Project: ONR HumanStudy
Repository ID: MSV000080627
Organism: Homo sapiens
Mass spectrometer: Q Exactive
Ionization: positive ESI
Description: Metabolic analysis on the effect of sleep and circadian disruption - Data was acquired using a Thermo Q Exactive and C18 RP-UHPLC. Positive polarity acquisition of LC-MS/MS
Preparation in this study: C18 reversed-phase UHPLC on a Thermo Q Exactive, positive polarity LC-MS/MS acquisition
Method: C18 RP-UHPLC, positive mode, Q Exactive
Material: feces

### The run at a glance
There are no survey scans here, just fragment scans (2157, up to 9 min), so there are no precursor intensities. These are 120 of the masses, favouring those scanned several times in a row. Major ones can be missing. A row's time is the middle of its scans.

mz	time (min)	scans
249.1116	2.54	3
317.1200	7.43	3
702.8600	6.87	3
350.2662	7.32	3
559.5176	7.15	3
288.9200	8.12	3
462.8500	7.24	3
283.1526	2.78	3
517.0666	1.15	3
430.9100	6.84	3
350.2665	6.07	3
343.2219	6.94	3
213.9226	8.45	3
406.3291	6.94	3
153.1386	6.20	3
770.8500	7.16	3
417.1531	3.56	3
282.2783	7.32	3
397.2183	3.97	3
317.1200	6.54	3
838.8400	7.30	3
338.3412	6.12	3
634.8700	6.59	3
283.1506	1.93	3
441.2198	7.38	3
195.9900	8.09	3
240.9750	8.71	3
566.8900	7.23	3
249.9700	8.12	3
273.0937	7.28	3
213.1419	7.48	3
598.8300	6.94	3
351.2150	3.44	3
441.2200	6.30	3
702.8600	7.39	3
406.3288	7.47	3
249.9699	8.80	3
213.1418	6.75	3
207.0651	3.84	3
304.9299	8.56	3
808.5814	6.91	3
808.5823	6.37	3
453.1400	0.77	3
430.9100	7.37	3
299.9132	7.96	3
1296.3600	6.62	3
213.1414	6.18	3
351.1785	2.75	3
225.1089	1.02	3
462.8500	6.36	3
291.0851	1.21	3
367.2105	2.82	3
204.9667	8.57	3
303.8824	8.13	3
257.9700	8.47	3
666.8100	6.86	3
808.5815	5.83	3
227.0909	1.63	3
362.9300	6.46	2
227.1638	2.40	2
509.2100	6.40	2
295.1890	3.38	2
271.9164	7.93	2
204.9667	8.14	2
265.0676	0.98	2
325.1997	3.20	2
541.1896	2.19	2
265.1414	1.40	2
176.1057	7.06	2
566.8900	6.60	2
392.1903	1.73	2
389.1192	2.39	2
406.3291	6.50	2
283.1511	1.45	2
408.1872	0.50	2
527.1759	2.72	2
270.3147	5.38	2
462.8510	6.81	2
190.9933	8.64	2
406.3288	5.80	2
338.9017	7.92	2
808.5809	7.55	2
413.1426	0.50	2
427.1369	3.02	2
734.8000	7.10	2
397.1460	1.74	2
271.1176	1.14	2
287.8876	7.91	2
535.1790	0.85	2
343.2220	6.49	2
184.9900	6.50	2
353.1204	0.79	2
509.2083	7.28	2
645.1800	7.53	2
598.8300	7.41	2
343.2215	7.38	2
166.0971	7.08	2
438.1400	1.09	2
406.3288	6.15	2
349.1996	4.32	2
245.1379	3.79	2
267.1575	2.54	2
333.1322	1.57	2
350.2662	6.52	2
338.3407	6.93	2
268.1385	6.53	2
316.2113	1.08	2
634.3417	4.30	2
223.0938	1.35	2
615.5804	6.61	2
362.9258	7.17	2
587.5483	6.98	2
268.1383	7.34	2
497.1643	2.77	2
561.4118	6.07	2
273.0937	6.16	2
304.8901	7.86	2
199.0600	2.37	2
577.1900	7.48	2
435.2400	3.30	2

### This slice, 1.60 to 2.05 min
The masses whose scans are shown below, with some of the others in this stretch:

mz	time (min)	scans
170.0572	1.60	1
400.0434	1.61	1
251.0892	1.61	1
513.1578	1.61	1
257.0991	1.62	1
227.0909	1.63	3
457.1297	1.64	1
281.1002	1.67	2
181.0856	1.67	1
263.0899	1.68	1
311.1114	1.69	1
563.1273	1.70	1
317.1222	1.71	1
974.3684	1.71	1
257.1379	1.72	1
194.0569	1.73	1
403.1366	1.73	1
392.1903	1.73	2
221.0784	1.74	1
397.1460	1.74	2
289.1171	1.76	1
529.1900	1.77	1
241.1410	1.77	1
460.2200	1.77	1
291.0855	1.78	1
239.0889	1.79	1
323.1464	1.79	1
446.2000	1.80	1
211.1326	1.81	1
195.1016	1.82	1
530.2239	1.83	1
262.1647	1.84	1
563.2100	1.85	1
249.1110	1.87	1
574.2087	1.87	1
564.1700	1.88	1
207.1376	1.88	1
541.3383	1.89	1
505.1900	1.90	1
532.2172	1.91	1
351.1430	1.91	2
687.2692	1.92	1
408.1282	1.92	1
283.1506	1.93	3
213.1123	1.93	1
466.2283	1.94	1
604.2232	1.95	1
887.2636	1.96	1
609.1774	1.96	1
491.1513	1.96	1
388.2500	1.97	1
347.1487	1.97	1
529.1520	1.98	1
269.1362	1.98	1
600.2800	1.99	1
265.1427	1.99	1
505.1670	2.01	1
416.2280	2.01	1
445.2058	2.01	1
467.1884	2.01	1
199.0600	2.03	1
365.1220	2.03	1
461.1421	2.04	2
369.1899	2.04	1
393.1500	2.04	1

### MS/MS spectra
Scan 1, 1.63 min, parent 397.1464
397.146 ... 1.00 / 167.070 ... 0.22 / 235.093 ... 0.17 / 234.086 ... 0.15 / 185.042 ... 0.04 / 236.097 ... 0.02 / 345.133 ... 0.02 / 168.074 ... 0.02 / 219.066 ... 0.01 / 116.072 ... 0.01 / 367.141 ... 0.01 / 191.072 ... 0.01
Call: Tentatively Dihydrosyringin, COc1cc(CCCO)cc(OC)c1OC1OC(CO)C(O)C(O)C1O or a related isomer (C17H26O9, [M+Na]+). (p = 0.51).
Structure candidates for C17H26O9 [M+Na]+, most likely first: Dihydrosyringin, COc1cc(CCCO)cc(OC)c1OC1OC(CO)C(O)C(O)C1O (0.41); other (0.59)
Peak formulas, by exact mass: 397.146 = C17H26NaO9+ precursor; 235.093 = C11H16NaO4+ (loss of C6H10O5); 185.042 = C6H10NaO5+; 167.070 = C9H11O3+

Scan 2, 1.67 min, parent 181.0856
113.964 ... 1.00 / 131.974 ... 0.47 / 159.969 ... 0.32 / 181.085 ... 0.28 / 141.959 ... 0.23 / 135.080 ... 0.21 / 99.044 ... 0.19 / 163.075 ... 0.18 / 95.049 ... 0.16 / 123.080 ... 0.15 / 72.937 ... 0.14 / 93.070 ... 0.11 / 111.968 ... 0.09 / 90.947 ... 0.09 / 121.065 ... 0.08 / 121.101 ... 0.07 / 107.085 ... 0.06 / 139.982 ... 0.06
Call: Best ion formula, uncertain: C10H13O3+. Much of the strong signal is not assigned to this ion.

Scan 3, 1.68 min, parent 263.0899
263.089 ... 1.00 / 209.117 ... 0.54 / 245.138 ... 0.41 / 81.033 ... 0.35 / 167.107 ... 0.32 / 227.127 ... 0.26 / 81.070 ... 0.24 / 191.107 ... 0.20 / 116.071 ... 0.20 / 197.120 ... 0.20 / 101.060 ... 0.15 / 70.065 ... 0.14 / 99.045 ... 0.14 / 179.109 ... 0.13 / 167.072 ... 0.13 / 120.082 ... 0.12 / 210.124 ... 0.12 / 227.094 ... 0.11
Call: Fragments with one fitting formula: 120.082 C8H10N+, 116.071 C5H10NO2+, 99.045 C5H7O2+, 81.070 C6H9+, 70.065 C4H8N+. Often a marker: 120.082 (phenylalanine immonium), 70.065 (proline immonium); isomers are possible. No confident formula. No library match.

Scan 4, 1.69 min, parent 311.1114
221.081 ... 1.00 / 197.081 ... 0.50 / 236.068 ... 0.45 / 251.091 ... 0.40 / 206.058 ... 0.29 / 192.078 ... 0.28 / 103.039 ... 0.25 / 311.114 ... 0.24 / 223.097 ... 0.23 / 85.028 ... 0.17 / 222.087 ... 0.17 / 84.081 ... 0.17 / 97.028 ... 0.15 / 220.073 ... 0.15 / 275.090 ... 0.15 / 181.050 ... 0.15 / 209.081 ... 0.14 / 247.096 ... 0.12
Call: Neutral losses: 2 H2O to 275.090, C2H4O2 to 251.091, CH2O2 + H2O to 247.096. Fragments with one fitting formula: 103.039 C4H7O3+, 85.028 C4H5O2+, 84.081 C5H10N+. Often a marker: 84.081 (lysine or pipecolate immonium); isomers are possible. No confident formula. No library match.

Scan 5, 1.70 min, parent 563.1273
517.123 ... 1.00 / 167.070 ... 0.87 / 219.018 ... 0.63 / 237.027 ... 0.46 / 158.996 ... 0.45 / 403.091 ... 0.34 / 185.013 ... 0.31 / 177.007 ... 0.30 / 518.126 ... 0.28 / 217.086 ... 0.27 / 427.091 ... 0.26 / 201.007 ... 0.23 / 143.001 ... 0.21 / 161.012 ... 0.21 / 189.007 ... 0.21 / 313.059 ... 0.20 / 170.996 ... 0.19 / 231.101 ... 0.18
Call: Neutral losses: CH2O2 to 517.123. Candidate ion formulas, none certain: C32H23N2O6S+, score 0.08. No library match.

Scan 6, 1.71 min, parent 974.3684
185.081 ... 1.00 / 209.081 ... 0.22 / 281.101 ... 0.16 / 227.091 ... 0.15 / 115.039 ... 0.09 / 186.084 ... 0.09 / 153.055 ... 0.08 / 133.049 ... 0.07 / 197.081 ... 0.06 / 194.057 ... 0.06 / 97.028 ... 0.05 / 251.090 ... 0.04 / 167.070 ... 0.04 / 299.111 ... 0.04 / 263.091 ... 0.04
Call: Best ion formula, uncertain: C40H64NO26+. (p = 0.67).
Peak formulas, by exact mass: 299.111 = C14H19O7+; 281.101 = C14H17O6+; 263.091 = C14H15O5+; 251.090 = C13H15O5+; 227.091 = C11H15O5+; 209.081 = C11H13O4+; 197.081 = C10H13O4+; 185.081 = C9H13O4+; 167.070 = C9H11O3+; 153.055 = C8H9O3+; 133.049 = C5H9O4+; 115.039 = C5H7O3+; 97.028 = C5H5O2+

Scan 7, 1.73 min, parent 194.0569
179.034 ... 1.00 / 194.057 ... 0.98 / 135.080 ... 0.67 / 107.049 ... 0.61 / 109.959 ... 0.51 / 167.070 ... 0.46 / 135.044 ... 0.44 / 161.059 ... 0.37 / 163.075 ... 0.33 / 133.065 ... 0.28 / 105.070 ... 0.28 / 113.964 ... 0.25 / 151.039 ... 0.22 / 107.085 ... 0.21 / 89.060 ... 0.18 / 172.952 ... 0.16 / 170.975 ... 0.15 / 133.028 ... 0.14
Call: Probably not a sample metabolite as such: calcium adduct ion, CaC5H13N3ONa+. (p = 0.57)

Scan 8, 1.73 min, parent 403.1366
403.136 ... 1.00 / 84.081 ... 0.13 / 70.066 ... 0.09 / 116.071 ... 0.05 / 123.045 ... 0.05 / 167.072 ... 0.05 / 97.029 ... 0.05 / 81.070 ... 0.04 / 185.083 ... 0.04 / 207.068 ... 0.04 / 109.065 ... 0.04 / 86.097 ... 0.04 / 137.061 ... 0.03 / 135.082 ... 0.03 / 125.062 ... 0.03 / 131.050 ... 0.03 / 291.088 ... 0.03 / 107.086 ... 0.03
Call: Fragments with one fitting formula: 123.045 C7H7O2+, 116.071 C5H10NO2+, 107.086 C8H11+, 86.097 C5H12N+, 84.081 C5H10N+, 81.070 C6H9+, 70.066 C4H8N+. Often a marker: 86.097 (leucine or isoleucine immonium), 84.081 (lysine or pipecolate immonium), 70.066 (proline immonium); isomers are possible. No confident formula. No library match.

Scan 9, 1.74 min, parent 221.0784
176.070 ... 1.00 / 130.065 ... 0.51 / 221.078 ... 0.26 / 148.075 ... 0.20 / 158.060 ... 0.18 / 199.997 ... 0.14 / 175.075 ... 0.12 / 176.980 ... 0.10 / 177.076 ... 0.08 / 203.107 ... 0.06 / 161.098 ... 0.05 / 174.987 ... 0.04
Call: Ion formula C10H14NaO4+; adduct and structure open. This scan alone may not settle the call. Much of the strong signal is not assigned to this ion.

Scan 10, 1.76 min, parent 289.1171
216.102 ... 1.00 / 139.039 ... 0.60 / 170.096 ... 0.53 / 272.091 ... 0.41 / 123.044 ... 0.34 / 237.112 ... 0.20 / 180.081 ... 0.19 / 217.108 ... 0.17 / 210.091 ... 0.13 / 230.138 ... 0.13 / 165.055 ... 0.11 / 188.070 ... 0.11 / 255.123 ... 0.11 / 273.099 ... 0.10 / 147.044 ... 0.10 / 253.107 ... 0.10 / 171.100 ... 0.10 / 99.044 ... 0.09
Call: Neutral losses: NH3 to 272.091. Candidate ion formulas, none certain: C15H17N2O4+, score 0.84. The first would be C15H16N2O4 as [M+H]+. Under C15H17N2O4+: assigned ions: 272.091 C15H14NO4+, 216.102 C13H14NO2+, 210.091 C14H12NO+, 188.070 C11H10NO2+, 180.081 C13H10N+, 170.096 C12H12N+, 165.055 C9H9O3+, 147.044 C9H7O2+, 139.039 C7H7O3+, 123.044 C7H7O2+, 99.044 C5H7O2+. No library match.

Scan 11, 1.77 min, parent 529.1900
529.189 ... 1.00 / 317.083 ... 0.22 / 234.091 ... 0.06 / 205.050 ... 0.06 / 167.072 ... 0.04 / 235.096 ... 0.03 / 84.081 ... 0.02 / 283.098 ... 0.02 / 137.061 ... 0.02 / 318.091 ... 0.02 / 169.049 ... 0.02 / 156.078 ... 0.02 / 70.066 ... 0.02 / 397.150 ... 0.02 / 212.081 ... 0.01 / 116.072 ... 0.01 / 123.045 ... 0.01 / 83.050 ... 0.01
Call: Ion C22H34NaO13+, likely [M+Na]+ of C22H34O13; structure open. (p = 0.89).
Peak formulas, by exact mass: 529.189 = C22H34NaO13+ precursor; 317.083 = C11H18NaO9+; 283.098 = C17H15O4+; 205.050 = C11H9O4+; 169.049 = C8H9O4+; 137.061 = C8H9O2+; 123.045 = C7H7O2+; 83.050 = C5H7O+

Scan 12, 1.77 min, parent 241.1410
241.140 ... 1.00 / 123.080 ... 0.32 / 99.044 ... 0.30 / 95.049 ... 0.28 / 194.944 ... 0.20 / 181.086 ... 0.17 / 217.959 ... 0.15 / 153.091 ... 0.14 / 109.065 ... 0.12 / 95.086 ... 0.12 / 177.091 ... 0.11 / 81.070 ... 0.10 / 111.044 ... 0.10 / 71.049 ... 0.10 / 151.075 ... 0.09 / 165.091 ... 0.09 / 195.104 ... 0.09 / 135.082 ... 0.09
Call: No confident formula. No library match. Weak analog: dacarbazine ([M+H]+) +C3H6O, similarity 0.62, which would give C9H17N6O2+.

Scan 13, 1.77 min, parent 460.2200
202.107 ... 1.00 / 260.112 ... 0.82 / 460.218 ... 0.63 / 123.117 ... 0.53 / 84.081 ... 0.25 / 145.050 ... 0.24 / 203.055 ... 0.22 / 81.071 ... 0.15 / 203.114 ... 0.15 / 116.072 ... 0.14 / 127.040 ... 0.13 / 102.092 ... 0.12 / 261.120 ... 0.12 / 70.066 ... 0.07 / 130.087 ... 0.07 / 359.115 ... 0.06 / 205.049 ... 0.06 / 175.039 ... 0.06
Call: Best ion formula, uncertain: C21H34NO10+. (p = 0.58).
Structure candidates for C21H33NO10 [M+H]+, most likely first: CC1(C)CC(OC(=O)CCC(=O)O)CC(C)(C)N1CCOC(=O)CCC(=O)OCC(=O)O (in silico) (0.11); other (0.89)
Peak formulas, by exact mass: 460.218 = C21H34NO10+ precursor; 260.112 = C11H18NO6+; 205.049 = C11H9O4+; 203.055 = C8H11O6+; 202.107 = C9H16NO4+; 175.039 = C10H7O3+; 145.050 = C6H9O4+; 130.087 = C6H12NO2+; 127.040 = C6H7O3+; 123.117 = C9H15+; 116.072 = C5H10NO2+; 102.092 = C5H12NO+; 84.081 = C5H10N+; 81.071 = C6H9+; 70.066 = C4H8N+

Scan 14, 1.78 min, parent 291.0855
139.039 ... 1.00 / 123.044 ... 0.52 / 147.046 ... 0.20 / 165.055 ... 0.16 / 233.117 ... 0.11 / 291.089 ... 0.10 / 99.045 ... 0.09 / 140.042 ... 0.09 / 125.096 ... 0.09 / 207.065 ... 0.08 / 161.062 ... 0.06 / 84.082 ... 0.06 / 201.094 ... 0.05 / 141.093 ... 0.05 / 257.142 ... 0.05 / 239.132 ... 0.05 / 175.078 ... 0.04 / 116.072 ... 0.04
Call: Likely epicatechin, Oc1cc(O)c2c(c1)OC(c1ccc(O)c(O)c1)C(O)C2 (C15H14O6, [M+H]+). (p = 0.75).
Structure candidates for C15H14O6 [M+H]+, most likely first: epicatechin, Oc1cc(O)c2c(c1)OC(c1ccc(O)c(O)c1)C(O)C2 (0.75); Oc1cc(O)c(CC2OC2c2ccc(O)c(O)c2)c(O)c1 (0.03); other (0.22)
Peak formulas, by exact mass: 291.089 = C15H15O6+ precursor; 207.065 = C11H11O4+ (loss of C4H4O2); 165.055 = C9H9O3+ (loss of C6H6O3); 139.039 = C7H7O3+ (loss of C8H8O3); 123.044 = C7H7O2+ (loss of C8H8O4); 99.045 = C5H7O2+ (loss of C10H8O4)

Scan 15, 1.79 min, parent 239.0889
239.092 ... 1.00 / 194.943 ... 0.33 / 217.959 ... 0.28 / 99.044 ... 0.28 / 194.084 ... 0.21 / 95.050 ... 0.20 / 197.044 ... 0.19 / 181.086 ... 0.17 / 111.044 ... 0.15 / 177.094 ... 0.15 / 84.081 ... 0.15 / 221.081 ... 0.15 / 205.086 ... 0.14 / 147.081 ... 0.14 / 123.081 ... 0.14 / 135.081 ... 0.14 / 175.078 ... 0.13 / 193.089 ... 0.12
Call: Fragments with one fitting formula: 84.081 C5H10N+. Often a marker: 84.081 (lysine or pipecolate immonium); isomers are possible. No confident formula. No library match.

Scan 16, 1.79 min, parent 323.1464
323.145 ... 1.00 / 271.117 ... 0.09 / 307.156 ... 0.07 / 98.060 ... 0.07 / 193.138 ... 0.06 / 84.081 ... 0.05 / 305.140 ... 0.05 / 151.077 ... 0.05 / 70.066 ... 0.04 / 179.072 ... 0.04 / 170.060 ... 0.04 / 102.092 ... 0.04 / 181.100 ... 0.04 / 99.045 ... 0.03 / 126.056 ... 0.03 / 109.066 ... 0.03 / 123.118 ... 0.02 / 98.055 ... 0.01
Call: Fragments with one fitting formula: 126.056 C6H8NO2+, 123.118 C9H15+, 109.066 C7H9O+, 102.092 C5H12NO+, 84.081 C5H10N+, 70.066 C4H8N+. Often a marker: 84.081 (lysine or pipecolate immonium), 70.066 (proline immonium); isomers are possible. No confident formula. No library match.

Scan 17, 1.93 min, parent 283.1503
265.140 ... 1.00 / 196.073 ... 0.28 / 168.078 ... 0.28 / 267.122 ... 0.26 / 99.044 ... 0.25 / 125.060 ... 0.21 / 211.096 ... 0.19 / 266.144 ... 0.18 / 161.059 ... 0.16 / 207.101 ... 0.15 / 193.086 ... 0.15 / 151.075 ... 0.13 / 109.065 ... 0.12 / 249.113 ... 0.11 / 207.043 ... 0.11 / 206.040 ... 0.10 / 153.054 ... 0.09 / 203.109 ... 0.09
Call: Neutral losses: H2O to 265.140. No confident formula. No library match.

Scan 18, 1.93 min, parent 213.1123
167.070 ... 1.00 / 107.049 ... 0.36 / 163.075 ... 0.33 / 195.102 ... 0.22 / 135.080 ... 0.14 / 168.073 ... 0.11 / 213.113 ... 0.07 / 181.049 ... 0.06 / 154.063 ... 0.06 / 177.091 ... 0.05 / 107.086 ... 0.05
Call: Ion formula C11H17O4+; adduct and structure open. May be an in-source fragment. (p = 1.00).
Peak formulas, by exact mass: 213.113 = C11H17O4+ precursor; 195.102 = C11H15O3+ (loss of H2O); 177.091 = C11H13O2+ (loss of 2 H2O); 167.070 = C9H11O3+ (loss of C2H6O); 163.075 = C10H11O2+; 135.080 = C9H11O+ (loss of C2H6O3); 107.086 = C8H11+ (loss of C3H6O4); 107.049 = C7H7O+ (loss of C4H10O3)

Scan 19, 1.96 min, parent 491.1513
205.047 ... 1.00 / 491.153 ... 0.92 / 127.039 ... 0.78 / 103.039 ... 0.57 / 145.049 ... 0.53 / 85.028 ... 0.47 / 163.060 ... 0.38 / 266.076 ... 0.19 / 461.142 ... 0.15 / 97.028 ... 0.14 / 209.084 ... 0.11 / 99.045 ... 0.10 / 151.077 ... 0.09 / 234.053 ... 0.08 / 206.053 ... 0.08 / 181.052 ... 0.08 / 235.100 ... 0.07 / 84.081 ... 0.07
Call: Neutral losses: CH2O to 461.142. Fragments with one fitting formula: 103.039 C4H7O3+, 99.045 C5H7O2+, 85.028 C4H5O2+, 84.081 C5H10N+. No confident formula. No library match.

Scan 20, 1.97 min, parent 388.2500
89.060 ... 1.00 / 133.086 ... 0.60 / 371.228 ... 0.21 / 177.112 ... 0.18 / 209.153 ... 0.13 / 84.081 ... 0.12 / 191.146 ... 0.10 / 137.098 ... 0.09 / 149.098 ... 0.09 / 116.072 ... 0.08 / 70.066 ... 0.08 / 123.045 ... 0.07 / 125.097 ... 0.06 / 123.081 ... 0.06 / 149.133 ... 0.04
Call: Likely Octaethylene glycol, OCCOCCOCCOCCOCCOCCOCCOCCO (C16H34O9, [M+NH4]+). This scan alone may not settle the call. (p = 0.83).
Structure candidates for C16H34O9 [M+NH4]+, most likely first: Octaethylene glycol, OCCOCCOCCOCCOCCOCCOCCOCCO (0.83); other (0.17)
Peak formulas, by exact mass: 371.228 = C16H35O9+ (loss of NH3); 209.153 = C13H21O2+; 177.112 = C8H17O4+ (*CCOCCOCCOCCO); 149.133 = C11H17+; 133.086 = C6H13O3+ (*CCOCCOCCO); 125.097 = C8H13O+; 123.081 = C8H11O+; 123.045 = C7H7O2+; 89.060 = C4H9O2+ (*CCOCCO)

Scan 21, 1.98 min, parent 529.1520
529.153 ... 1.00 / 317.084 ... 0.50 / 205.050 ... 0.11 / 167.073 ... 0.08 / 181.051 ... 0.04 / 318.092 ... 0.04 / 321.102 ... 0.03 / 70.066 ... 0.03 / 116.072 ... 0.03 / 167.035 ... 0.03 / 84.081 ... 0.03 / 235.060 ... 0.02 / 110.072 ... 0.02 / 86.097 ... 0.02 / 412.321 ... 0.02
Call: Neutral losses: C12H20O10 to 205.050. Fragments with one fitting formula: 116.072 C5H10NO2+, 84.081 C5H10N+, 70.066 C4H8N+. No confident formula. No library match.

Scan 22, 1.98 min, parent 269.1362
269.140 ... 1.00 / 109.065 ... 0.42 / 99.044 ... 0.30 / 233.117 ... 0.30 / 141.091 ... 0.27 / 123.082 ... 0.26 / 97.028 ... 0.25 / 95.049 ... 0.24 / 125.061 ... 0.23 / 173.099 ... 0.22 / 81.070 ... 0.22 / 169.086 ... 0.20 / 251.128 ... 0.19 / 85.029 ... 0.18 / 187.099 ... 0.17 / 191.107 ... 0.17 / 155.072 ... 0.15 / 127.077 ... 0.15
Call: Neutral losses: 2 H2O to 233.117. Fragments with one fitting formula: 85.029 C4H5O2+, 81.070 C6H9+. No confident formula. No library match.

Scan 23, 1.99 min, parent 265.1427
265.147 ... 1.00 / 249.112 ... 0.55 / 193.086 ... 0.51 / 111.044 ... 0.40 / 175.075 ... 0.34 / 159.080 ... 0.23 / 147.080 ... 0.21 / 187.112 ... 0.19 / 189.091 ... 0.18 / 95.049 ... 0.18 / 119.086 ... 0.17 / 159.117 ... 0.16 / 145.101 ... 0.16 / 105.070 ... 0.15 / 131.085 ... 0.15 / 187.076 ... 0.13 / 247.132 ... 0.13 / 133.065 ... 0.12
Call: Neutral losses: H2O to 247.132, C6H10O4 to 119.086. Candidate ion formulas, none certain: C15H21O4+, score 0.87. Under C15H21O4+: peaks explained: 249.112 C14H17O4+, 247.132 C15H19O3+, 193.086 C11H13O3+, 189.091 C12H13O2+, 187.112 C13H15O+, 187.076 C12H11O2+, 175.075 C11H11O2+, 159.117 C12H15+, 159.080 C11H11O+, 147.080 C10H11O+, 145.101 C11H13+, 133.065 C9H9O+, 131.085 C10H11+, 119.086 C9H11+, 111.044 C6H7O2+, 105.070 C8H9+, 95.049 C6H7O+. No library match. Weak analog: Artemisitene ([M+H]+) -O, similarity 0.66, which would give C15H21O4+.

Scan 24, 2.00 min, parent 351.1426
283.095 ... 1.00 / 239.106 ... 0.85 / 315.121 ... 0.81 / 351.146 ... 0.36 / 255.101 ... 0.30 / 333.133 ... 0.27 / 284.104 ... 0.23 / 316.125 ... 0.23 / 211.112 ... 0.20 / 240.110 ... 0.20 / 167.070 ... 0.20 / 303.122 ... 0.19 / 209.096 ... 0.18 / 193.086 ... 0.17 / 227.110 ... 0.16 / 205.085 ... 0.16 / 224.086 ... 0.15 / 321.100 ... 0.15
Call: Neutral losses: H2O to 333.133, 2 H2O to 315.121, C6H10O4 to 205.085. No confident formula. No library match.

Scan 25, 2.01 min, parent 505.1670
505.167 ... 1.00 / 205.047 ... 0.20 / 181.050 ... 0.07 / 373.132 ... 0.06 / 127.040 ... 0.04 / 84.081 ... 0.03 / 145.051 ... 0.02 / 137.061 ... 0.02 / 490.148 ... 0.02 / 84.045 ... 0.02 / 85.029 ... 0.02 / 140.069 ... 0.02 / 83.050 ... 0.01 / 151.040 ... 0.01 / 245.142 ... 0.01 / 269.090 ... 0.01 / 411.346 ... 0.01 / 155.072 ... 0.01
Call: Fragments with one fitting formula: 85.029 C4H5O2+, 84.081 C5H10N+, 84.045 C4H6NO+, 83.050 C5H7O+. No confident formula. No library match.

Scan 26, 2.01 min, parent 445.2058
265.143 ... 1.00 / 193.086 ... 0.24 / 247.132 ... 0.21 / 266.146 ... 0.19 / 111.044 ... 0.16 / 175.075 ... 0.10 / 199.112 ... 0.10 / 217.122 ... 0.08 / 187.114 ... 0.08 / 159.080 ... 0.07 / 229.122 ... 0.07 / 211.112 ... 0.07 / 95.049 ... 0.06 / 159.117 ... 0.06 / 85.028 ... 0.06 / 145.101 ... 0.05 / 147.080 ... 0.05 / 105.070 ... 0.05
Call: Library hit: CC(C=CC1(O)C2(C)COC1(C)CC(OC1OC(CO)C(O)C(O)C1O)C2)=CC(=O)O; C21H32O10; [M+H]+. A positional isomer or stereoisomer could give the same spectrum.
Peak formulas, by exact mass: 265.143 = C15H21O4+ (loss of C6H12O6); 247.132 = C15H19O3+ (loss of C6H14O7); 229.122 = C15H17O2+; 217.122 = C14H17O2+; 211.112 = C15H15O+; 199.112 = C14H15O+; 193.086 = C11H13O3+; 175.075 = C11H11O2+; 159.117 = C12H15+; 159.080 = C11H11O+; 147.080 = C10H11O+; 145.101 = C11H13+; 111.044 = C6H7O2+; 105.070 = C8H9+; 95.049 = C6H7O+; 85.028 = C4H5O2+

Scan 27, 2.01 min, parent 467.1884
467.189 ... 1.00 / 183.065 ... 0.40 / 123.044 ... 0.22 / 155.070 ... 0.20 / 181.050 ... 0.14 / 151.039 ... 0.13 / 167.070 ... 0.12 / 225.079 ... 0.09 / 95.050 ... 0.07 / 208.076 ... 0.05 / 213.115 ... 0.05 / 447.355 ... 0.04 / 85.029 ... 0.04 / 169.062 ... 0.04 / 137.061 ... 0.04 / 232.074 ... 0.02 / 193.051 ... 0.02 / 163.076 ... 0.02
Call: Comes out with scan 26, and the two masses fit one molecule, C21H32O10, as [M+H]+ there and [M+Na]+ here. Without that clue: Tentatively dihydrophaseic acid 4-O-glucoside, CC(C=CC1(O)C2(C)COC1(C)CC(OC1OC(CO)C(O)C(O)C1O)C2)=CC(=O)O or a related isomer (C21H32O10, [M+Na]+). This ion alone may not settle the call. (p = 0.66).
Peak formulas, by exact mass: 467.189 = C21H32NaO10+ precursor; 183.065 = C9H11O4+; 181.050 = C9H9O4+; 169.062 = C10H10NaO+; 167.070 = C9H11O3+; 163.076 = C10H11O2+; 155.070 = C8H11O3+; 151.039 = C8H7O3+; 137.061 = C8H9O2+; 123.044 = C7H7O2+; 95.050 = C6H7O+; 85.029 = C4H5O2+

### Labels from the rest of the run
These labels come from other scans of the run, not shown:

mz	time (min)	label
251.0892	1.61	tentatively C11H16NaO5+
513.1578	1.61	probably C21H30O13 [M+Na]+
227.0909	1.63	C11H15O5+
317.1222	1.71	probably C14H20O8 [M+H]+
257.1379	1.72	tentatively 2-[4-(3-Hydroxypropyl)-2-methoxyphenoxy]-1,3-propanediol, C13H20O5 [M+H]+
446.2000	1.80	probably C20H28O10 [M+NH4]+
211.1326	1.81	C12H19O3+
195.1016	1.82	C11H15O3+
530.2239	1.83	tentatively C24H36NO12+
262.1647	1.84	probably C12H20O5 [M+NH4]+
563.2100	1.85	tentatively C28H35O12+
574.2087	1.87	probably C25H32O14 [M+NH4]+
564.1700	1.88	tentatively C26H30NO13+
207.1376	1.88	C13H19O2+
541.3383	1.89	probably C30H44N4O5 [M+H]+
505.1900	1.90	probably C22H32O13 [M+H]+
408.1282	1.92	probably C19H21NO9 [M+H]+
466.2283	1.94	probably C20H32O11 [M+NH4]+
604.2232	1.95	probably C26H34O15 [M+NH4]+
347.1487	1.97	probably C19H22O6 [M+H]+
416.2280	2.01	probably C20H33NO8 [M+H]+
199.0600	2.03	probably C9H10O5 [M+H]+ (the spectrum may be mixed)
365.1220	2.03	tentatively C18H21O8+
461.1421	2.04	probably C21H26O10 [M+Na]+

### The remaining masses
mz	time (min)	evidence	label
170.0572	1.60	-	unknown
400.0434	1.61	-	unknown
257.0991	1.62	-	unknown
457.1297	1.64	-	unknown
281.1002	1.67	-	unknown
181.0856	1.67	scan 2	tentatively C10H13O3+ (the spectrum may be mixed)
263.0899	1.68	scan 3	unknown
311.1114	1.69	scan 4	unknown
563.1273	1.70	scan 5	unknown
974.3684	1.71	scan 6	tentatively C40H64NO26+
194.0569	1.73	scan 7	probably a calcium adduct ion
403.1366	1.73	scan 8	unknown
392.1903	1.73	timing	probably [M+NH4]+ of the molecule that gives 397.1460 (tentatively Dihydrosyringin or an isomer)
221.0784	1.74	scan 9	probably C10H14NaO4+ (the spectrum may be mixed)
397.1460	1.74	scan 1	tentatively Dihydrosyringin or an isomer, C17H26O9 [M+Na]+
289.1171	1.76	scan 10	unknown
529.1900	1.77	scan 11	probably C22H34O13 [M+Na]+
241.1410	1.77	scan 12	unknown
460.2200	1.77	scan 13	tentatively C21H34NO10+
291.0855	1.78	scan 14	likely epicatechin, C15H14O6 [M+H]+
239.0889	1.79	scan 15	unknown
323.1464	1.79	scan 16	unknown
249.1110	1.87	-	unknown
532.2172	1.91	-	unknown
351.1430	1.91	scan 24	unknown
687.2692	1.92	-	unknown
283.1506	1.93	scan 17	unknown
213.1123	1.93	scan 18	C11H17O4+
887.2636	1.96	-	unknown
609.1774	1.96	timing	probably [M+Na]+ of the molecule that gives 604.2232 (C26H34O15)
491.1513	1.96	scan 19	unknown
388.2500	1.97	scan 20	likely Octaethylene glycol, C16H34O9 [M+NH4]+, usually a lab contaminant
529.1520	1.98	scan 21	unknown
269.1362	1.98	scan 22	unknown
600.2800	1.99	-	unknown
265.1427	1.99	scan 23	unknown
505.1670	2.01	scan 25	unknown
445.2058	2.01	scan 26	putatively CC(C=CC1(O)C2(C)COC1(C)CC(OC1OC(CO)C(O)C(O)C1O)C2)=CC(=O)O or an isomer, C21H32O10 [M+H]+
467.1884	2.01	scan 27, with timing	tentatively dihydrophaseic acid 4-O-glucoside or an isomer, C21H32O10 [M+Na]+, though it may just be [M+Na]+ of the molecule that gives 445.2058 (C21H32O10)
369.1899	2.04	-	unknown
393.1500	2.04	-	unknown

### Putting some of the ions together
- At 1.74 min, 2 masses probably come from one molecule, tentatively Dihydrosyringin or an isomer (C17H26O9): 397.1460 [M+Na]+ and 392.1903 [M+NH4]+.
- At 1.95 min, 2 masses probably come from one molecule, C26H34O15: 604.2232 [M+NH4]+ and 609.1774 [M+Na]+.